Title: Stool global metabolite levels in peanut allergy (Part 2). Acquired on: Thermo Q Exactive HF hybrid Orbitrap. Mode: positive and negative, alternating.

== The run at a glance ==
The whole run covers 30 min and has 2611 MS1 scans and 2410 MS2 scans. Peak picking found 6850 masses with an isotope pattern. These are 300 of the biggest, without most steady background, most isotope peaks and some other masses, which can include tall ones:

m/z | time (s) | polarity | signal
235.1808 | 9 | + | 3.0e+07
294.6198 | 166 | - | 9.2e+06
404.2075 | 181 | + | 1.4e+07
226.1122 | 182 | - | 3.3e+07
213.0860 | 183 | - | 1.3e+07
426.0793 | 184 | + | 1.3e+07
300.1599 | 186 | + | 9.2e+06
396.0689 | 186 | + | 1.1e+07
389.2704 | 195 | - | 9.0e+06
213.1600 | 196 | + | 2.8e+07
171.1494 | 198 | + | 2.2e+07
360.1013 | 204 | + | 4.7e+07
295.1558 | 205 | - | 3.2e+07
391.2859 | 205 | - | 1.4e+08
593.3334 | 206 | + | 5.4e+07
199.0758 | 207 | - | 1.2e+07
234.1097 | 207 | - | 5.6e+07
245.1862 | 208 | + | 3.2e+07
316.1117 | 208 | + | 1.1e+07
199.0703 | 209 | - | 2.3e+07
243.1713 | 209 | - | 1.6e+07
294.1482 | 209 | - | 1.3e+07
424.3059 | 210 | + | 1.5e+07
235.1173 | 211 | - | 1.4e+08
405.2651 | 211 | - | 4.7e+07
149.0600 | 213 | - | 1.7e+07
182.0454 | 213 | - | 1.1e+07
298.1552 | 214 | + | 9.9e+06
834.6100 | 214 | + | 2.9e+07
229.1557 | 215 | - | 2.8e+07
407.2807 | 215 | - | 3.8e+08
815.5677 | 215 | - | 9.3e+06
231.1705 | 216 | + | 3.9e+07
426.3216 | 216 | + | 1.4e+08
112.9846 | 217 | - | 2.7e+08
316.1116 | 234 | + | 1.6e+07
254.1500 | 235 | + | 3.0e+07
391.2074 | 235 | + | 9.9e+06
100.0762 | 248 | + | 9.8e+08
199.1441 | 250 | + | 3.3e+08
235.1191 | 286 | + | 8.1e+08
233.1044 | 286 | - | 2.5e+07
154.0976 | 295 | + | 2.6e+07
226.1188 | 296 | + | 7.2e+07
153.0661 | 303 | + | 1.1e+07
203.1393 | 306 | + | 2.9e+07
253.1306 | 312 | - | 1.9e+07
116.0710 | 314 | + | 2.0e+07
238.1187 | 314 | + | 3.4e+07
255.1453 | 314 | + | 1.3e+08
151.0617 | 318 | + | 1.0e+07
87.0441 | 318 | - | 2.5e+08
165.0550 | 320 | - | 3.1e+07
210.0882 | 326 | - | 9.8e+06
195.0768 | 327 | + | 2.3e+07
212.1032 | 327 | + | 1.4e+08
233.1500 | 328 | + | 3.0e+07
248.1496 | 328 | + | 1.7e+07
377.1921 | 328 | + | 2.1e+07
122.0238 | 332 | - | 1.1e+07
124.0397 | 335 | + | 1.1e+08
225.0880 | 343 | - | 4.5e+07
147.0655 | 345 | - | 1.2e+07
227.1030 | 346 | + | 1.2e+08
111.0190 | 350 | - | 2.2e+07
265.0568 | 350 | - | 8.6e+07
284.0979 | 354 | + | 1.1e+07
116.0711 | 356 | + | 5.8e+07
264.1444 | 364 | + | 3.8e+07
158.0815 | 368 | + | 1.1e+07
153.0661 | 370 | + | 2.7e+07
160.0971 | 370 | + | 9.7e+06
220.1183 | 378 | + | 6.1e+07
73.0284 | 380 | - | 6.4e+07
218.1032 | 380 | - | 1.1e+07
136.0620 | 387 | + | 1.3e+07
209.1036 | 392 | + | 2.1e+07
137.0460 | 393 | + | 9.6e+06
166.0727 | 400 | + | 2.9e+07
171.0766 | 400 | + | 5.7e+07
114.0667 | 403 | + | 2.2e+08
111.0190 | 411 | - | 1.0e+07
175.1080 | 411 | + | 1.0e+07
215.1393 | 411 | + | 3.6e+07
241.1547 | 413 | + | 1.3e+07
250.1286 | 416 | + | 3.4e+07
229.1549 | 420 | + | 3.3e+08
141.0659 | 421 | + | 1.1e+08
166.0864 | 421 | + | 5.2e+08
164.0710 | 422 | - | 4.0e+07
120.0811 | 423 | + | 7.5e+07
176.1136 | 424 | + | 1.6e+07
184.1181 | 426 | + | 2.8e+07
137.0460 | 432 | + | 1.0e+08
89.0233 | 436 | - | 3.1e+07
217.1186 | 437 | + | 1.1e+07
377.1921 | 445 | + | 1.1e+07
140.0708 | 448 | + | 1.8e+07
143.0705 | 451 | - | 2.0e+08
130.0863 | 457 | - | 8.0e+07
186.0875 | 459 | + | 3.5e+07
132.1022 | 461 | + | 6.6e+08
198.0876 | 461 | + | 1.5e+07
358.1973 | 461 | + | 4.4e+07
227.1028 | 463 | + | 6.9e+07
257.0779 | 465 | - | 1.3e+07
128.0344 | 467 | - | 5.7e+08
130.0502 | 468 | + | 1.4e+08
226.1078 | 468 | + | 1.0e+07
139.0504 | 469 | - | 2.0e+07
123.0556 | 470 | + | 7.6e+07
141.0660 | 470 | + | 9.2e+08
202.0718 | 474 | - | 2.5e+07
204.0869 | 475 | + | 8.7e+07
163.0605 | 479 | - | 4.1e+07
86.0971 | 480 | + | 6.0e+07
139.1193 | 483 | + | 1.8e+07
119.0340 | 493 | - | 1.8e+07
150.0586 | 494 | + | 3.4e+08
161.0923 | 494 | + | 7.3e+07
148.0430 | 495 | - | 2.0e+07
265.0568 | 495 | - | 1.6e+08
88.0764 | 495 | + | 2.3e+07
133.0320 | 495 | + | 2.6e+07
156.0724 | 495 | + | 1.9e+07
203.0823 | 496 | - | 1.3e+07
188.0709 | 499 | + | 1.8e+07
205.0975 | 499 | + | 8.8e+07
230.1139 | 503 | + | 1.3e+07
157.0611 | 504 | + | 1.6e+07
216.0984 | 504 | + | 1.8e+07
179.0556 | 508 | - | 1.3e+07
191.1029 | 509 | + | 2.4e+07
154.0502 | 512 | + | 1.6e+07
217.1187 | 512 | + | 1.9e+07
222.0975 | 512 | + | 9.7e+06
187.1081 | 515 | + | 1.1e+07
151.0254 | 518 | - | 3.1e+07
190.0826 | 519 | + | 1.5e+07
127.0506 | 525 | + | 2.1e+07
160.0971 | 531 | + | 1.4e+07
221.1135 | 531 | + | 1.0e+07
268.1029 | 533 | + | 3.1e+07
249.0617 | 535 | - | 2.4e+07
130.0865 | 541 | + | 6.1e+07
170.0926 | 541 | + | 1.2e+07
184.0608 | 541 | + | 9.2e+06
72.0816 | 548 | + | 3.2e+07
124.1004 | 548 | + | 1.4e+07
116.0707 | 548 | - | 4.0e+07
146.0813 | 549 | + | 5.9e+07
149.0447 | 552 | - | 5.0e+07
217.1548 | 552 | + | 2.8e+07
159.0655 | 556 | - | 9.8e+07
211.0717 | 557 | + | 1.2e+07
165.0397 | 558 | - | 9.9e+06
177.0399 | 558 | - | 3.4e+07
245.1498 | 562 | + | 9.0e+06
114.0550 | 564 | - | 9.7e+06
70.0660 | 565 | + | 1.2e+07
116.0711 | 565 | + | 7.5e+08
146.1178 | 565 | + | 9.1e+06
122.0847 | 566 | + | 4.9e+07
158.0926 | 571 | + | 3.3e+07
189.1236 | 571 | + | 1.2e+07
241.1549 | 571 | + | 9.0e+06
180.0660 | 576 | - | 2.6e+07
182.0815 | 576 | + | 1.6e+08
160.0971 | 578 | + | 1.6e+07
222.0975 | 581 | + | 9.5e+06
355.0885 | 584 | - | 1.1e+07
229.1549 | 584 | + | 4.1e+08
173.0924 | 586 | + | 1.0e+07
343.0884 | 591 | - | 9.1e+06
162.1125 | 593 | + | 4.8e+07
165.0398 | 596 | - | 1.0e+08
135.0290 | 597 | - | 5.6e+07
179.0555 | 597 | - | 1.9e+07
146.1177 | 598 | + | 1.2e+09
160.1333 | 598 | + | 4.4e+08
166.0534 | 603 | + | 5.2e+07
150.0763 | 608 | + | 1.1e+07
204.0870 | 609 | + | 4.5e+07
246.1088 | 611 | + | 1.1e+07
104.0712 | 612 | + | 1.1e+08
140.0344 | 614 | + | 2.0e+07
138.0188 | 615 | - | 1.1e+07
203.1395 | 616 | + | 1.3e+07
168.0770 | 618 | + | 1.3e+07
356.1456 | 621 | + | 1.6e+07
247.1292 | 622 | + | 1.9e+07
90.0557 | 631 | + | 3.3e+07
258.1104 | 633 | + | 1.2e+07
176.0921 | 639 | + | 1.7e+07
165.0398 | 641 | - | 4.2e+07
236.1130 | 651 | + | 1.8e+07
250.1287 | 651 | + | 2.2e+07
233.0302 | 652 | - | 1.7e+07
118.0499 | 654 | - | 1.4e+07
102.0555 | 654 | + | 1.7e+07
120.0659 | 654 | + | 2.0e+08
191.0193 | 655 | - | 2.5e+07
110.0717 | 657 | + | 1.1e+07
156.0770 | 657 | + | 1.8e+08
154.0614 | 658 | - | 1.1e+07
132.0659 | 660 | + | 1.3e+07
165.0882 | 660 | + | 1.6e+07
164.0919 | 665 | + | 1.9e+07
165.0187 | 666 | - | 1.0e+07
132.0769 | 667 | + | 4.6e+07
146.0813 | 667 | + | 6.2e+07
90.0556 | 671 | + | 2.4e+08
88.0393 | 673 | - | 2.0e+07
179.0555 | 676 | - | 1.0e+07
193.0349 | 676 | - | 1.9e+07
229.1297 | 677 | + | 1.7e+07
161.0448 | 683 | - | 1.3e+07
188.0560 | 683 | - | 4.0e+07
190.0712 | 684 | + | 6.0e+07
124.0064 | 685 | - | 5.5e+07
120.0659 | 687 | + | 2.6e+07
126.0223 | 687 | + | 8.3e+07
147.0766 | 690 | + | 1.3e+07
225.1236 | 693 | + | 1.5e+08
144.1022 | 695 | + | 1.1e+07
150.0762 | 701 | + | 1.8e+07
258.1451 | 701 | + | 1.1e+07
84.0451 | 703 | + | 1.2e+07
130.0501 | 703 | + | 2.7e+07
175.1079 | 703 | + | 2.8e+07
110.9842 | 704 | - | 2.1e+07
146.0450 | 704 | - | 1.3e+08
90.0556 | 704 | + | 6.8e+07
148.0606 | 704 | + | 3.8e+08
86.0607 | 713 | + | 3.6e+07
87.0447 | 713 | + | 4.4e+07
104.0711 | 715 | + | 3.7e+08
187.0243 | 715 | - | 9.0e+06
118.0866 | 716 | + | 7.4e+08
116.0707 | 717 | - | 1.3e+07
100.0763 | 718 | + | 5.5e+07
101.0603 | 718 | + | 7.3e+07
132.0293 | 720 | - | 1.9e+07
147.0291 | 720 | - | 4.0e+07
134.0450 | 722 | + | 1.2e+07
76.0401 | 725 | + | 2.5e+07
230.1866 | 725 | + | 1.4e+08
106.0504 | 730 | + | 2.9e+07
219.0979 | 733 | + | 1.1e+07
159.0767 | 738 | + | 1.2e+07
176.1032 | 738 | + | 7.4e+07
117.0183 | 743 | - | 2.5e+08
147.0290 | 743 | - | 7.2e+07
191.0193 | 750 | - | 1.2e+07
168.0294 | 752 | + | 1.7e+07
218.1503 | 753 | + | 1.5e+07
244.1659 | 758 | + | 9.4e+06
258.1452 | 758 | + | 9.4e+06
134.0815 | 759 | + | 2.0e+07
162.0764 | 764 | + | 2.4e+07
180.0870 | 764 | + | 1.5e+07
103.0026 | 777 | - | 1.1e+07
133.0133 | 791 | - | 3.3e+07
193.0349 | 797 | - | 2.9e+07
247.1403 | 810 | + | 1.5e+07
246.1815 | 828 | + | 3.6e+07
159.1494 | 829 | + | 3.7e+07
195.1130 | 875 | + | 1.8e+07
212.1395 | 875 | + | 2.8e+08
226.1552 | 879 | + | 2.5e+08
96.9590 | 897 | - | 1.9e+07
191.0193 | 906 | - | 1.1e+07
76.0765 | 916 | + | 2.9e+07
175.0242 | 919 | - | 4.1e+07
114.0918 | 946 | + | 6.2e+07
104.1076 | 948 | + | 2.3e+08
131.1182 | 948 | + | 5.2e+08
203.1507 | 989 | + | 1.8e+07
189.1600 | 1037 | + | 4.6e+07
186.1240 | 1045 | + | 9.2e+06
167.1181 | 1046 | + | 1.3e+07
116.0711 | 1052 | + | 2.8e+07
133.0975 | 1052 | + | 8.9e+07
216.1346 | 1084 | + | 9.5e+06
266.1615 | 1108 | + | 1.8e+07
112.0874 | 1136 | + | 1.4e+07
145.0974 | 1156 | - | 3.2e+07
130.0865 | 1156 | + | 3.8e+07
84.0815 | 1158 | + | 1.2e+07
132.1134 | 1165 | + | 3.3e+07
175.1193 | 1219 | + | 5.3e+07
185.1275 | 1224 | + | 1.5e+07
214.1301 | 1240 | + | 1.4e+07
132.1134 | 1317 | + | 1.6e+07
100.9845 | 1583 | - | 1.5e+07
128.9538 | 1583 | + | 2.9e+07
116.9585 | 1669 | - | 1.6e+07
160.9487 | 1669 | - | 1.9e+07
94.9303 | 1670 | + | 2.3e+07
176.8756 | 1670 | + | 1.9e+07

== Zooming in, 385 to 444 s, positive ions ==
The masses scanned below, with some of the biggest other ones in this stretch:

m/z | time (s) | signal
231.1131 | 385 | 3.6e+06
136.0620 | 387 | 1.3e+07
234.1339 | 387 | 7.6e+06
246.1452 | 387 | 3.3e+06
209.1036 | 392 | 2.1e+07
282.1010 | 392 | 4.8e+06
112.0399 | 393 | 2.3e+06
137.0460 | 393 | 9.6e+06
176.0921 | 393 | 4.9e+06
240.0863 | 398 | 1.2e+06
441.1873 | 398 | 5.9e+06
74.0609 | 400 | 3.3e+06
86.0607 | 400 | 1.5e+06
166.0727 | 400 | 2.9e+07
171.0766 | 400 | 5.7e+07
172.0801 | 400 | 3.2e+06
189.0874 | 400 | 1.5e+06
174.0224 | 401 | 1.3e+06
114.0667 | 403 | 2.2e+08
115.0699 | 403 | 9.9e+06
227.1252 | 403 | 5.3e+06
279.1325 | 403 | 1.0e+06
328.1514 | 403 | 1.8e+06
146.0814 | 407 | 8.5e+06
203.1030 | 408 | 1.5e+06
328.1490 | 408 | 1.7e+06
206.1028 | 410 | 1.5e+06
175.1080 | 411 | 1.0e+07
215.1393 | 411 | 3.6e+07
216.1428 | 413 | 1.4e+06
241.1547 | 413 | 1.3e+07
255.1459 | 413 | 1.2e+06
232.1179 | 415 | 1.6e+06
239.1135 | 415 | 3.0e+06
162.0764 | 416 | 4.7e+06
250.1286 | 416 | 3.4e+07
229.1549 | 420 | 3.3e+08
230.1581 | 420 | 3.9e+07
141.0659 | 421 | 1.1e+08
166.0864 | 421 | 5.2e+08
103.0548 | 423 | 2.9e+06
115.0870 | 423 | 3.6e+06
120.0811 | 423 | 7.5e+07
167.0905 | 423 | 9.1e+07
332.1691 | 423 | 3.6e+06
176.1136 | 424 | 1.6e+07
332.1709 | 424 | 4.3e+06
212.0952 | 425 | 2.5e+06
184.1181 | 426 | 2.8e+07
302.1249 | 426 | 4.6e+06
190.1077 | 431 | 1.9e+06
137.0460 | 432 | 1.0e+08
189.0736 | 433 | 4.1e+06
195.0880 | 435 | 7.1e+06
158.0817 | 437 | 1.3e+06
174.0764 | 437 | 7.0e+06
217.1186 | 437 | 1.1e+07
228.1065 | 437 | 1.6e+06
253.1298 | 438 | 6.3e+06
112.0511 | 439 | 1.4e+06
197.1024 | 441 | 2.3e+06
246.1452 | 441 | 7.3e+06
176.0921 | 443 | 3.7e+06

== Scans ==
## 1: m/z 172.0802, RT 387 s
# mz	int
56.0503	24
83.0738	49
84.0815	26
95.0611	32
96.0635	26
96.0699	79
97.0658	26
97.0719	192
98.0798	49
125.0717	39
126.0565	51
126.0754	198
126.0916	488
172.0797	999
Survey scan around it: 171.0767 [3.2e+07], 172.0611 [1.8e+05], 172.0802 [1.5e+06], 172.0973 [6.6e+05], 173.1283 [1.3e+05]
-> Ion formula C7H11N2O3+; adduct and structure open. What was isolated is the M+1 isotope of that ion.

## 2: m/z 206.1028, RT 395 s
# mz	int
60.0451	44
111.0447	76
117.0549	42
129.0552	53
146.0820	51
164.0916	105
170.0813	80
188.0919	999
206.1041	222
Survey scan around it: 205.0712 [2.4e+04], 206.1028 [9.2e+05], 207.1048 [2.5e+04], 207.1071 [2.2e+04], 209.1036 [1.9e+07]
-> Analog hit: swainsonine | OC1CN2CCCC(O)C2C1O | [M+H]+ | delta +31.9898 | +O2. (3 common, 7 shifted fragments) Ion C8H16NO5+, neutral C8H15NO5. Most simply two more oxygens, position undetermined. The link is tentative.
Annotated peaks: 206.1041 C8H16NO5+ precursor; 188.0919 C8H14NO4+; 170.0813 C8H12NO3+; 129.0552 C6H9O3+; 111.0447 C6H7O2+; 60.0451 C2H6NO+

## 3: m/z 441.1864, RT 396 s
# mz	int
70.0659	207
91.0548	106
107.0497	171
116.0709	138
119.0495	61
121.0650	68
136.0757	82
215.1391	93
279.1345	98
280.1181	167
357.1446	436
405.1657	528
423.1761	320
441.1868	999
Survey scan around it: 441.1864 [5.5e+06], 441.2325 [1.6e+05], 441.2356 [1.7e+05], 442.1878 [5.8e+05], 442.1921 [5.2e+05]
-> C20H29N2O9+; most likely C20H28N2O9 as [M+H]+. No structure assigned.
Structure candidates for C20H28N2O9 [M+H]+, most likely first: O=C(CNC(Cc1ccc(O)cc1)C(=O)N1CCCC1C(=O)O)C(O)C(O)C(O)CO (in silico) 9%; O=C(O)C1CCCN1C(=O)C(Cc1ccc(O)cc1)NCC1(O)OC(CO)C(O)C1O (in silico) 5%; other 86%
Annotated peaks: 441.1868 C20H29N2O9+ precursor; 423.1761 C20H27N2O8+; 405.1657 C20H25N2O7+; 357.1446 C19H21N2O5+; 280.1181 C14H18NO5+; 279.1345 C14H19N2O4+; 215.1391 C10H19N2O3+; 136.0757 C8H10NO+; 121.0650 C8H9O+; 119.0495 C8H7O+; 116.0709 C5H10NO2+; 107.0497 C7H7O+; 91.0548 C7H7+; 70.0659 C4H8N+

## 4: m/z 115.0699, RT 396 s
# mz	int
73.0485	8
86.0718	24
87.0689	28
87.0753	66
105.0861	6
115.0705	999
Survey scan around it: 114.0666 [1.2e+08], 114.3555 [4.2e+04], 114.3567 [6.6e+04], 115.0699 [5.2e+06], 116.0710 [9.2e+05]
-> Ion formula C4H8N3O+; adduct and structure open. What was isolated is the M+1 isotope of that ion.

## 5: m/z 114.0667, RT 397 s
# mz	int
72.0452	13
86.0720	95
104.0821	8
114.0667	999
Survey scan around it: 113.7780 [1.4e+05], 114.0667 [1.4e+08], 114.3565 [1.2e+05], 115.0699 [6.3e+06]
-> [M+H]+ of C4H7N3O, probably Creatinine, CN1CC(=O)NC1=N.
Structure candidates, most likely first: Creatinine, CN1CC(=O)NC1=N as [M+H]+ 71%; Creatine, CN(CC(=O)O)C(=N)N as [M+H-H2O]+ 5%; other 24%
Annotated peaks: 114.0667 C4H8N3O+ precursor; 86.0720 C3H8N3+; 72.0452 C3H6NO+

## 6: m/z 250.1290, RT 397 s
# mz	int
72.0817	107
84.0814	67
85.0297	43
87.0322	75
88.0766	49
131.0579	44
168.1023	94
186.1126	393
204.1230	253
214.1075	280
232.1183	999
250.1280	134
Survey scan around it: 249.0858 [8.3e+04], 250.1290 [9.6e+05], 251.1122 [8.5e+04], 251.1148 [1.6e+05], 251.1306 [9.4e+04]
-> C10H20NO6+; most likely C10H19NO6 as [M+H]+. No structure assigned. Likely class: Carboxylic acids and derivatives.
Structure candidates for C10H19NO6 [M+H]+, most likely first: CC(C)C(NCC1(O)OCC(O)C1O)C(=O)O (in silico) 14%; CC(C)C(NCC(=O)C(O)C(O)CO)C(=O)O 13%; O=C(O)CCCCNCC1(O)OCC(O)C1O 4%; other 69%
Annotated peaks: 250.1280 C10H20NO6+ precursor; 232.1183 C10H18NO5+; 214.1075 C10H16NO4+; 204.1230 C9H18NO4+; 186.1126 C9H16NO3+; 168.1023 C9H14NO2+; 88.0766 C4H10NO+; 84.0814 C5H10N+; 72.0817 C4H10N+

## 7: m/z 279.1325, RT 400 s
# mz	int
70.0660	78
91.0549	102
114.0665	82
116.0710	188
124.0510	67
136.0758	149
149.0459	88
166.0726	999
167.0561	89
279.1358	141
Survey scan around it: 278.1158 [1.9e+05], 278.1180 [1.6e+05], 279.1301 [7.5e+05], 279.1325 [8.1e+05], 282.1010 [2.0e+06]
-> Tentative composition C12H20N2NaO4+. This ion alone may not settle the call. The spectrum may be mixed.
Annotated peaks: 136.0758 C8H10NO+; 116.0710 C5H10NO2+; 91.0549 C7H7+; 70.0660 C4H8N+

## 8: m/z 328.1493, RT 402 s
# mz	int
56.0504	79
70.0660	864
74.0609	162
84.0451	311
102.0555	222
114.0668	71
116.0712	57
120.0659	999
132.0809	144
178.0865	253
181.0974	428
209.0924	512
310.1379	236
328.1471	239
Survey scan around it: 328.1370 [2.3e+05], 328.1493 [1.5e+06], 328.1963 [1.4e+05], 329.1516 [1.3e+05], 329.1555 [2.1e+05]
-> C14H22N3O6+; most likely C14H21N3O6 as [M+H]+. No structure assigned.
Annotated peaks: 209.0924 C10H13N2O3+; 181.0974 C9H13N2O2+; 178.0865 C10H12NO2+; 132.0809 C9H10N+; 120.0659 C4H10NO3+; 116.0712 C5H10NO2+; 114.0668 C4H8N3O+; 102.0555 C4H8NO2+; 84.0451 C4H6NO+; 74.0609 C3H8NO+; 70.0660 C4H8N+; 56.0504 C3H6N+

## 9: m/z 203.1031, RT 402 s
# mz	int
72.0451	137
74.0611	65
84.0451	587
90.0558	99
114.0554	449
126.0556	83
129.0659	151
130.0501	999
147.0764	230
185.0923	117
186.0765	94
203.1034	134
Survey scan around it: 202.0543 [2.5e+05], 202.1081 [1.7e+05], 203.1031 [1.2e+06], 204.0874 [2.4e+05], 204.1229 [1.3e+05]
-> Ion formula C8H15N2O4+; adduct and structure open. Likely class: Carboxylic acids and derivatives.
Annotated peaks: 203.1034 C8H15N2O4+ precursor; 186.0765 C8H12NO4+; 185.0923 C8H13N2O3+; 147.0764 C5H11N2O3+; 130.0501 C5H8NO3+; 129.0659 C5H9N2O2+; 126.0556 C6H8NO2+; 114.0554 C5H8NO2+; 90.0558 C3H8NO2+; 84.0451 C4H6NO+; 74.0611 C3H8NO+; 72.0451 C3H6NO+

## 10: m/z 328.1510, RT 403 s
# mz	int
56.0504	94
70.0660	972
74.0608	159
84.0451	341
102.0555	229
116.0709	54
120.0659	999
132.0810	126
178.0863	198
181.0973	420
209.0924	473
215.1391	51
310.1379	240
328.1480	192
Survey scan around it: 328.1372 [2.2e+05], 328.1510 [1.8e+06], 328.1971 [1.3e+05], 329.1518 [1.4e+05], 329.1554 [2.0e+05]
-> C14H22N3O6+; most likely C14H21N3O6 as [M+H]+. No structure assigned.
Annotated peaks: 328.1480 C14H22N3O6+ precursor; 215.1391 C10H19N2O3+; 209.0924 C10H13N2O3+; 181.0973 C9H13N2O2+; 178.0863 C10H12NO2+; 132.0810 C9H10N+; 120.0659 C4H10NO3+; 116.0709 C5H10NO2+; 102.0555 C4H8NO2+; 84.0451 C4H6NO+; 74.0608 C3H8NO+; 70.0660 C4H8N+; 56.0504 C3H6N+

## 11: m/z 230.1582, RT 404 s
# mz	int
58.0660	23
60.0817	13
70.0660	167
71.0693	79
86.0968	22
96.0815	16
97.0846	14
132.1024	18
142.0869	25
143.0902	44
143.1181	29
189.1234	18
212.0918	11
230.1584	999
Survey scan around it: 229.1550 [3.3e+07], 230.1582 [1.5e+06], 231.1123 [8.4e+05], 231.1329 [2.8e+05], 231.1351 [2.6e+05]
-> Ion formula C11H21N2O3+; adduct and structure open. Likely class: Carboxylic acids and derivatives. What was isolated is the M+1 isotope of that ion.

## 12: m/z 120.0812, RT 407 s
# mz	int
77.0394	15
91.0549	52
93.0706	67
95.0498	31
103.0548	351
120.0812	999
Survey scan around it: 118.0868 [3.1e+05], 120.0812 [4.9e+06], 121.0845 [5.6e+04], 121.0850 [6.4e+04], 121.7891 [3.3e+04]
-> Ion formula C8H10N+; adduct and structure open.
Annotated peaks: 120.0812 C8H10N+ precursor; 103.0548 C8H7+; 93.0706 C7H9+; 91.0549 C7H7+; 77.0394 C6H5+

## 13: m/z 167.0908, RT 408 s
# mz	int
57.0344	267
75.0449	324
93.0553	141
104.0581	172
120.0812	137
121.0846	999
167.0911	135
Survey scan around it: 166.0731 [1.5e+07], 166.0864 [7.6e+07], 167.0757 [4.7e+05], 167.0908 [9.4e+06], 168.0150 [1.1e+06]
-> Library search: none. Formula: undetermined. Losses from the precursor: CH2O2 to 121.0846. Small ions: 93.0553 C3H9O3+, 75.0449 C3H7O2+.

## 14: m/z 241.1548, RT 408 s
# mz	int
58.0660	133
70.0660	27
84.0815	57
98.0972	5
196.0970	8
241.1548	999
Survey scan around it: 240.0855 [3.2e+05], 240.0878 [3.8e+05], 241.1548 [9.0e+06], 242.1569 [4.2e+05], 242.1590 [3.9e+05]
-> Ion formula C12H21N2O3+; adduct and structure open.
Annotated peaks: 241.1548 C12H21N2O3+ precursor; 196.0970 C10H14NO3+; 98.0972 C6H12N+; 84.0815 C5H10N+; 70.0660 C4H8N+; 58.0660 C3H8N+

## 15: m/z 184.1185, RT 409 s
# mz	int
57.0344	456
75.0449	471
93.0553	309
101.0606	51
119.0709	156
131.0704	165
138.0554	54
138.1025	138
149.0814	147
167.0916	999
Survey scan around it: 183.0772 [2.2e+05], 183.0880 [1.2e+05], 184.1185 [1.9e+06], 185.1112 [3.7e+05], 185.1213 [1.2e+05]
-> C6H18NO5+; most likely C6H14O5 as [M+NH4]+. No structure assigned. Likely class: Glycerolipids.
Structure candidates for C6H14O5 [M+NH4]+, most likely first: Diglycerol, OCC(O)COCC(O)CO 48%; other 52%
Annotated peaks: 167.0916 C6H15O5+; 149.0814 C6H13O4+; 131.0704 C6H11O3+; 119.0709 C5H11O3+; 101.0606 C5H9O2+; 93.0553 C3H9O3+; 75.0449 C3H7O2+; 57.0344 C3H5O+

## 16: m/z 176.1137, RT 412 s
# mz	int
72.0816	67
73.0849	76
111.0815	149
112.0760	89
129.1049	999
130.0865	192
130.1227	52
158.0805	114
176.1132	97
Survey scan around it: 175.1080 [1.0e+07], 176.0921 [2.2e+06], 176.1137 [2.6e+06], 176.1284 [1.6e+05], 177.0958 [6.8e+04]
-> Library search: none. Formula: undetermined.

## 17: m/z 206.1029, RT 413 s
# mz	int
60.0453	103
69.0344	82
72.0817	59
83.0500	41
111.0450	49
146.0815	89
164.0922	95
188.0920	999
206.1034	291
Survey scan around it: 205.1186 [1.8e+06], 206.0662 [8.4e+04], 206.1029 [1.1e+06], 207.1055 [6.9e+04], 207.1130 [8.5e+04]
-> Tentative composition C8H16NO5+.
Structure candidates for C8H15NO5 [M+H]+, most likely first: 1-Deoxy-N-acetylglucosamine, CC(=O)NC1COC(CO)C(O)C1O 12%; other 88%
Annotated peaks: 206.1034 C8H16NO5+ precursor; 188.0920 C8H14NO4+; 164.0922 C6H14NO4+; 146.0815 C6H12NO3+; 111.0450 C6H7O2+; 83.0500 C5H7O+; 72.0817 C4H10N+; 69.0344 C4H5O+; 60.0453 C2H6NO+

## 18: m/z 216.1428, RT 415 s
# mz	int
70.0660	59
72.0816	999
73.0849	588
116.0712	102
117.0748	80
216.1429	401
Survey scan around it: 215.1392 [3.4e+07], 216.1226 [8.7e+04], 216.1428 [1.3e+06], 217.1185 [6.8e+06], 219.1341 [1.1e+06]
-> C10H19N2O3+; most likely C10H18N2O3 as [M+H]+. No structure assigned. Likely class: Carboxylic acids and derivatives. What was isolated is the M+1 isotope of that ion.

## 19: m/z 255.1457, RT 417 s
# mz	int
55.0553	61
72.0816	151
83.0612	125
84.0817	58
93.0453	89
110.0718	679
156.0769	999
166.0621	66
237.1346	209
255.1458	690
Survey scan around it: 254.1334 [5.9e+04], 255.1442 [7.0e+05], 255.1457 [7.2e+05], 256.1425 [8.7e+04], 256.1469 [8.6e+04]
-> Likely valylhistidine, CC(C)C(N)C(=O)NC(Cc1cnc[nH]1)C(=O)O or a close isomer (C11H18N4O3, [M+H]+). Likely class: Carboxylic acids and derivatives. The spectrum may be mixed.
Annotated peaks: 255.1458 C11H19N4O3+ precursor; 237.1346 C11H17N4O2+; 166.0621 C7H8N3O2+; 156.0769 C6H10N3O2+; 110.0718 C5H8N3+; 93.0453 C5H5N2+; 84.0817 C5H10N+; 83.0612 C4H7N2+; 72.0816 C4H10N+; 55.0553 C4H7+

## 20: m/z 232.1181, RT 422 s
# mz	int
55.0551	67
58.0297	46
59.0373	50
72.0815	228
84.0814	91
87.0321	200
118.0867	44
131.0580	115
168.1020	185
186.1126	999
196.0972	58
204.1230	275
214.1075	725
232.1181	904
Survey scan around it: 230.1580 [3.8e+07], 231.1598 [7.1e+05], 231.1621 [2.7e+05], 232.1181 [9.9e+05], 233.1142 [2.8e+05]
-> This mass peaks at the same time as that of scan 6, and together they fit one molecule, C10H19NO6, as [M+H]+ there and [M+H-H2O]+ here. So this ion is probably C10H18NO5+.
Structure candidates for C10H19NO6 [M+H-H2O]+, most likely first: CC(C)C(NCC(=O)C(O)C(O)CO)C(=O)O 34%; CC(C)C(NCC1(O)OCC(O)C1O)C(=O)O (in silico) 3%; other 63%
Annotated peaks: 232.1181 C10H18NO5+ precursor; 214.1075 C10H16NO4+; 204.1230 C9H18NO4+; 196.0972 C10H14NO3+; 186.1126 C9H16NO3+; 168.1020 C9H14NO2+; 118.0867 C5H12NO2+; 84.0814 C5H10N+; 72.0815 C4H10N+; 58.0297 C2H4NO+; 55.0551 C4H7+

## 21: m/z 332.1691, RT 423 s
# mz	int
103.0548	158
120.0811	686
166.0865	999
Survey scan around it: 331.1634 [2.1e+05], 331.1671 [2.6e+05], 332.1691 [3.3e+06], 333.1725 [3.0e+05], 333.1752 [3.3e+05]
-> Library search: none. Ranked ion formulas (unconfirmed): C15H26NO7+ 0.54; C19H26NO2S+ 0.10. If C15H26NO7+: peaks explained: 166.0865 C9H12NO2+, 120.0811 C8H10N+, 103.0548 C8H7+.

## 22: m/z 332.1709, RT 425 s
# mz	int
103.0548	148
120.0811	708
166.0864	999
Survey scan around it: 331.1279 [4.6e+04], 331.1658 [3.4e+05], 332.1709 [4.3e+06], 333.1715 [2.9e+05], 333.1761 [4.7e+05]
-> Formula only (level 4): ion C15H26NO7+; adduct uncertain.
Annotated peaks: 166.0864 C9H12NO2+; 103.0548 C8H7+

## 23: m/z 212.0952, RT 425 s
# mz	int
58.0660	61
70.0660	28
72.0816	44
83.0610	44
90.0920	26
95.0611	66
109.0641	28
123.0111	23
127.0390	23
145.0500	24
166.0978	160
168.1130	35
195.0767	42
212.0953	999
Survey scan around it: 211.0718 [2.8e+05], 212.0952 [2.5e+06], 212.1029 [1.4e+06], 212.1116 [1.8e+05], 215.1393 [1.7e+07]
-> Tentative composition C7H18NO4S+. This scan alone may not settle the call.

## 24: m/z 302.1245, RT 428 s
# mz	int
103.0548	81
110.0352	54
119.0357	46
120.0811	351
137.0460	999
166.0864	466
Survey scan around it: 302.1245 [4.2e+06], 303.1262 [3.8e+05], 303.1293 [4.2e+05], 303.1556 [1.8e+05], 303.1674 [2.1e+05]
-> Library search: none. Formula: undetermined. Small ions: 120.0811 C8H10N+, 103.0548 C8H7+. Commonly read as 120.0811 (phenylalanine immonium), though other structures fit.

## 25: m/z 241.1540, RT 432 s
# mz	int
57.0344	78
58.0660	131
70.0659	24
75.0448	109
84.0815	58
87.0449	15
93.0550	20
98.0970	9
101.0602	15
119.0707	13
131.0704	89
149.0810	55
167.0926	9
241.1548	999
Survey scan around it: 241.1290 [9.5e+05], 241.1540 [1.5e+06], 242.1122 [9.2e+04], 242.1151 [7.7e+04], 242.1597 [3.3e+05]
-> Ion formula C12H21N2O3+; adduct and structure open.
Annotated peaks: 241.1548 C12H21N2O3+ precursor; 131.0704 C6H11O3+; 119.0707 C5H11O3+; 101.0602 C5H9O2+; 98.0970 C6H12N+; 93.0550 C3H9O3+; 87.0449 C4H7O2+; 84.0815 C5H10N+; 75.0448 C3H7O2+; 70.0659 C4H8N+; 58.0660 C3H8N+; 57.0344 C3H5O+

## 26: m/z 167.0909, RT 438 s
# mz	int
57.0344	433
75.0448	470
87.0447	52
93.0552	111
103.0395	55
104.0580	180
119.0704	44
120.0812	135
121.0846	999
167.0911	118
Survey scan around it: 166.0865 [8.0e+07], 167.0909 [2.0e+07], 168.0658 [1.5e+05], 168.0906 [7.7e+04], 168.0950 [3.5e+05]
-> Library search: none. Formula: undetermined. Losses from the precursor: CH2O2 to 121.0846. Small ions: 93.0552 C3H9O3+, 75.0448 C3H7O2+.

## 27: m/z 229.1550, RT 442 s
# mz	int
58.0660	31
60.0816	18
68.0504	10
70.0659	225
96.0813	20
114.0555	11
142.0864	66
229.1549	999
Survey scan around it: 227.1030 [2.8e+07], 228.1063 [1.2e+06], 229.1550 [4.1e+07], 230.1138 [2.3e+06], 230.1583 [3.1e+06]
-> Ion formula C11H21N2O3+; adduct and structure open. Likely class: Carboxylic acids and derivatives.
Annotated peaks: 229.1549 C11H21N2O3+ precursor; 142.0864 C7H12NO2+; 114.0555 C5H8NO2+; 96.0813 C6H10N+; 70.0659 C4H8N+; 68.0504 C4H6N+; 60.0816 C3H10N+; 58.0660 C3H8N+

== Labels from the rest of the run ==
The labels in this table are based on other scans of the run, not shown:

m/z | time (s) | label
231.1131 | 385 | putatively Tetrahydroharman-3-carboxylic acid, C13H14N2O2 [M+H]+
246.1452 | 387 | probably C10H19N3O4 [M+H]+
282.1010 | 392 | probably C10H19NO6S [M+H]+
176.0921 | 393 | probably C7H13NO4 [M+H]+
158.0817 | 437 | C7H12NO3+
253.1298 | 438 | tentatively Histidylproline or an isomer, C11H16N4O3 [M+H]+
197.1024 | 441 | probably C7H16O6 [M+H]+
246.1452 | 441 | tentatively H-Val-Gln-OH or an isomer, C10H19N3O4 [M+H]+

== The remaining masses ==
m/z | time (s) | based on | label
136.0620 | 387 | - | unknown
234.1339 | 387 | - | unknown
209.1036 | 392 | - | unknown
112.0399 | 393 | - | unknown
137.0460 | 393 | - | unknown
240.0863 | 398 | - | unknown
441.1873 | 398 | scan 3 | probably C20H28N2O9 [M+H]+
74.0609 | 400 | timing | probably an in-source fragment of the molecule that gives 328.1514 (C14H21N3O6)
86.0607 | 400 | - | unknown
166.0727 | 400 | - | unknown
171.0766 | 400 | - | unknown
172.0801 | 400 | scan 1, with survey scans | probably an isotope peak of 171.0766
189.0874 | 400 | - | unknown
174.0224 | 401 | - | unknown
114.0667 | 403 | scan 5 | likely Creatinine, C4H7N3O [M+H]+
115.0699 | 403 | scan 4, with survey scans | probably an isotope peak of 114.0667
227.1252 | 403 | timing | probably [2M+H]+ of the molecule that gives 114.0667 (likely Creatinine)
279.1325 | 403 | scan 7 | tentatively C12H20N2NaO4+ (the spectrum may be mixed)
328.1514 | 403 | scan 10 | probably C14H21N3O6 [M+H]+
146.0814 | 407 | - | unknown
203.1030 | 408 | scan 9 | C8H15N2O4+
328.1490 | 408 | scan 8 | probably C14H21N3O6 [M+H]+
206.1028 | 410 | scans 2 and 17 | probably C8H15NO5 [M+H]+
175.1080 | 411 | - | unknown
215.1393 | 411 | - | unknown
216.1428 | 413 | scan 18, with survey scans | probably an isotope peak of 215.1393
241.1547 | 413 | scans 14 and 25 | C12H21N2O3+
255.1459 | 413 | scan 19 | likely valylhistidine or an isomer, C11H18N4O3 [M+H]+ (the spectrum may be mixed)
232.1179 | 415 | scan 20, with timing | probably [M+H-H2O]+ of the molecule that gives 250.1286 (C10H19NO6)
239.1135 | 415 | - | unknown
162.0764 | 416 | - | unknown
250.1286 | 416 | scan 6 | probably C10H19NO6 [M+H]+
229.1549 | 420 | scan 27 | C11H21N2O3+
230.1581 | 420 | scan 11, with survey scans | probably an isotope peak of 229.1549
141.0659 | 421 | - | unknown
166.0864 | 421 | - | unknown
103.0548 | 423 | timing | probably an in-source fragment of the molecule that gives 120.0811 (C8H10N+)
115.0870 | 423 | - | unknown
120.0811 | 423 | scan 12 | C8H10N+
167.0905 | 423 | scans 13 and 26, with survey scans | probably an isotope peak of 166.0864
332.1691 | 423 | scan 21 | unknown
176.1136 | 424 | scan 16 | unknown
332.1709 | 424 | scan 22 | C15H26NO7+
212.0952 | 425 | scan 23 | tentatively C7H18NO4S+
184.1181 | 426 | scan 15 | probably C6H14O5 [M+NH4]+
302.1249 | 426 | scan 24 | unknown
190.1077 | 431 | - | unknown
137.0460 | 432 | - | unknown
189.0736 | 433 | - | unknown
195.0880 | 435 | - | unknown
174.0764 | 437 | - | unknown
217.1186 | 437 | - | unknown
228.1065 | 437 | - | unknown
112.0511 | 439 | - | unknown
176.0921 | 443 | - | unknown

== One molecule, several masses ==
- At 403 s, 2 masses probably come from one molecule, likely Creatinine (C4H7N3O): 114.0667 [M+H]+ and 227.1252 [2M+H]+.
- At 403 s, 2 masses probably come from one molecule, C14H21N3O6: 328.1514 [M+H]+ and 74.0609 fragment.
- At 416 s, 2 masses probably come from one molecule, C10H19NO6: 250.1286 [M+H]+ and 232.1179 [M+H-H2O]+.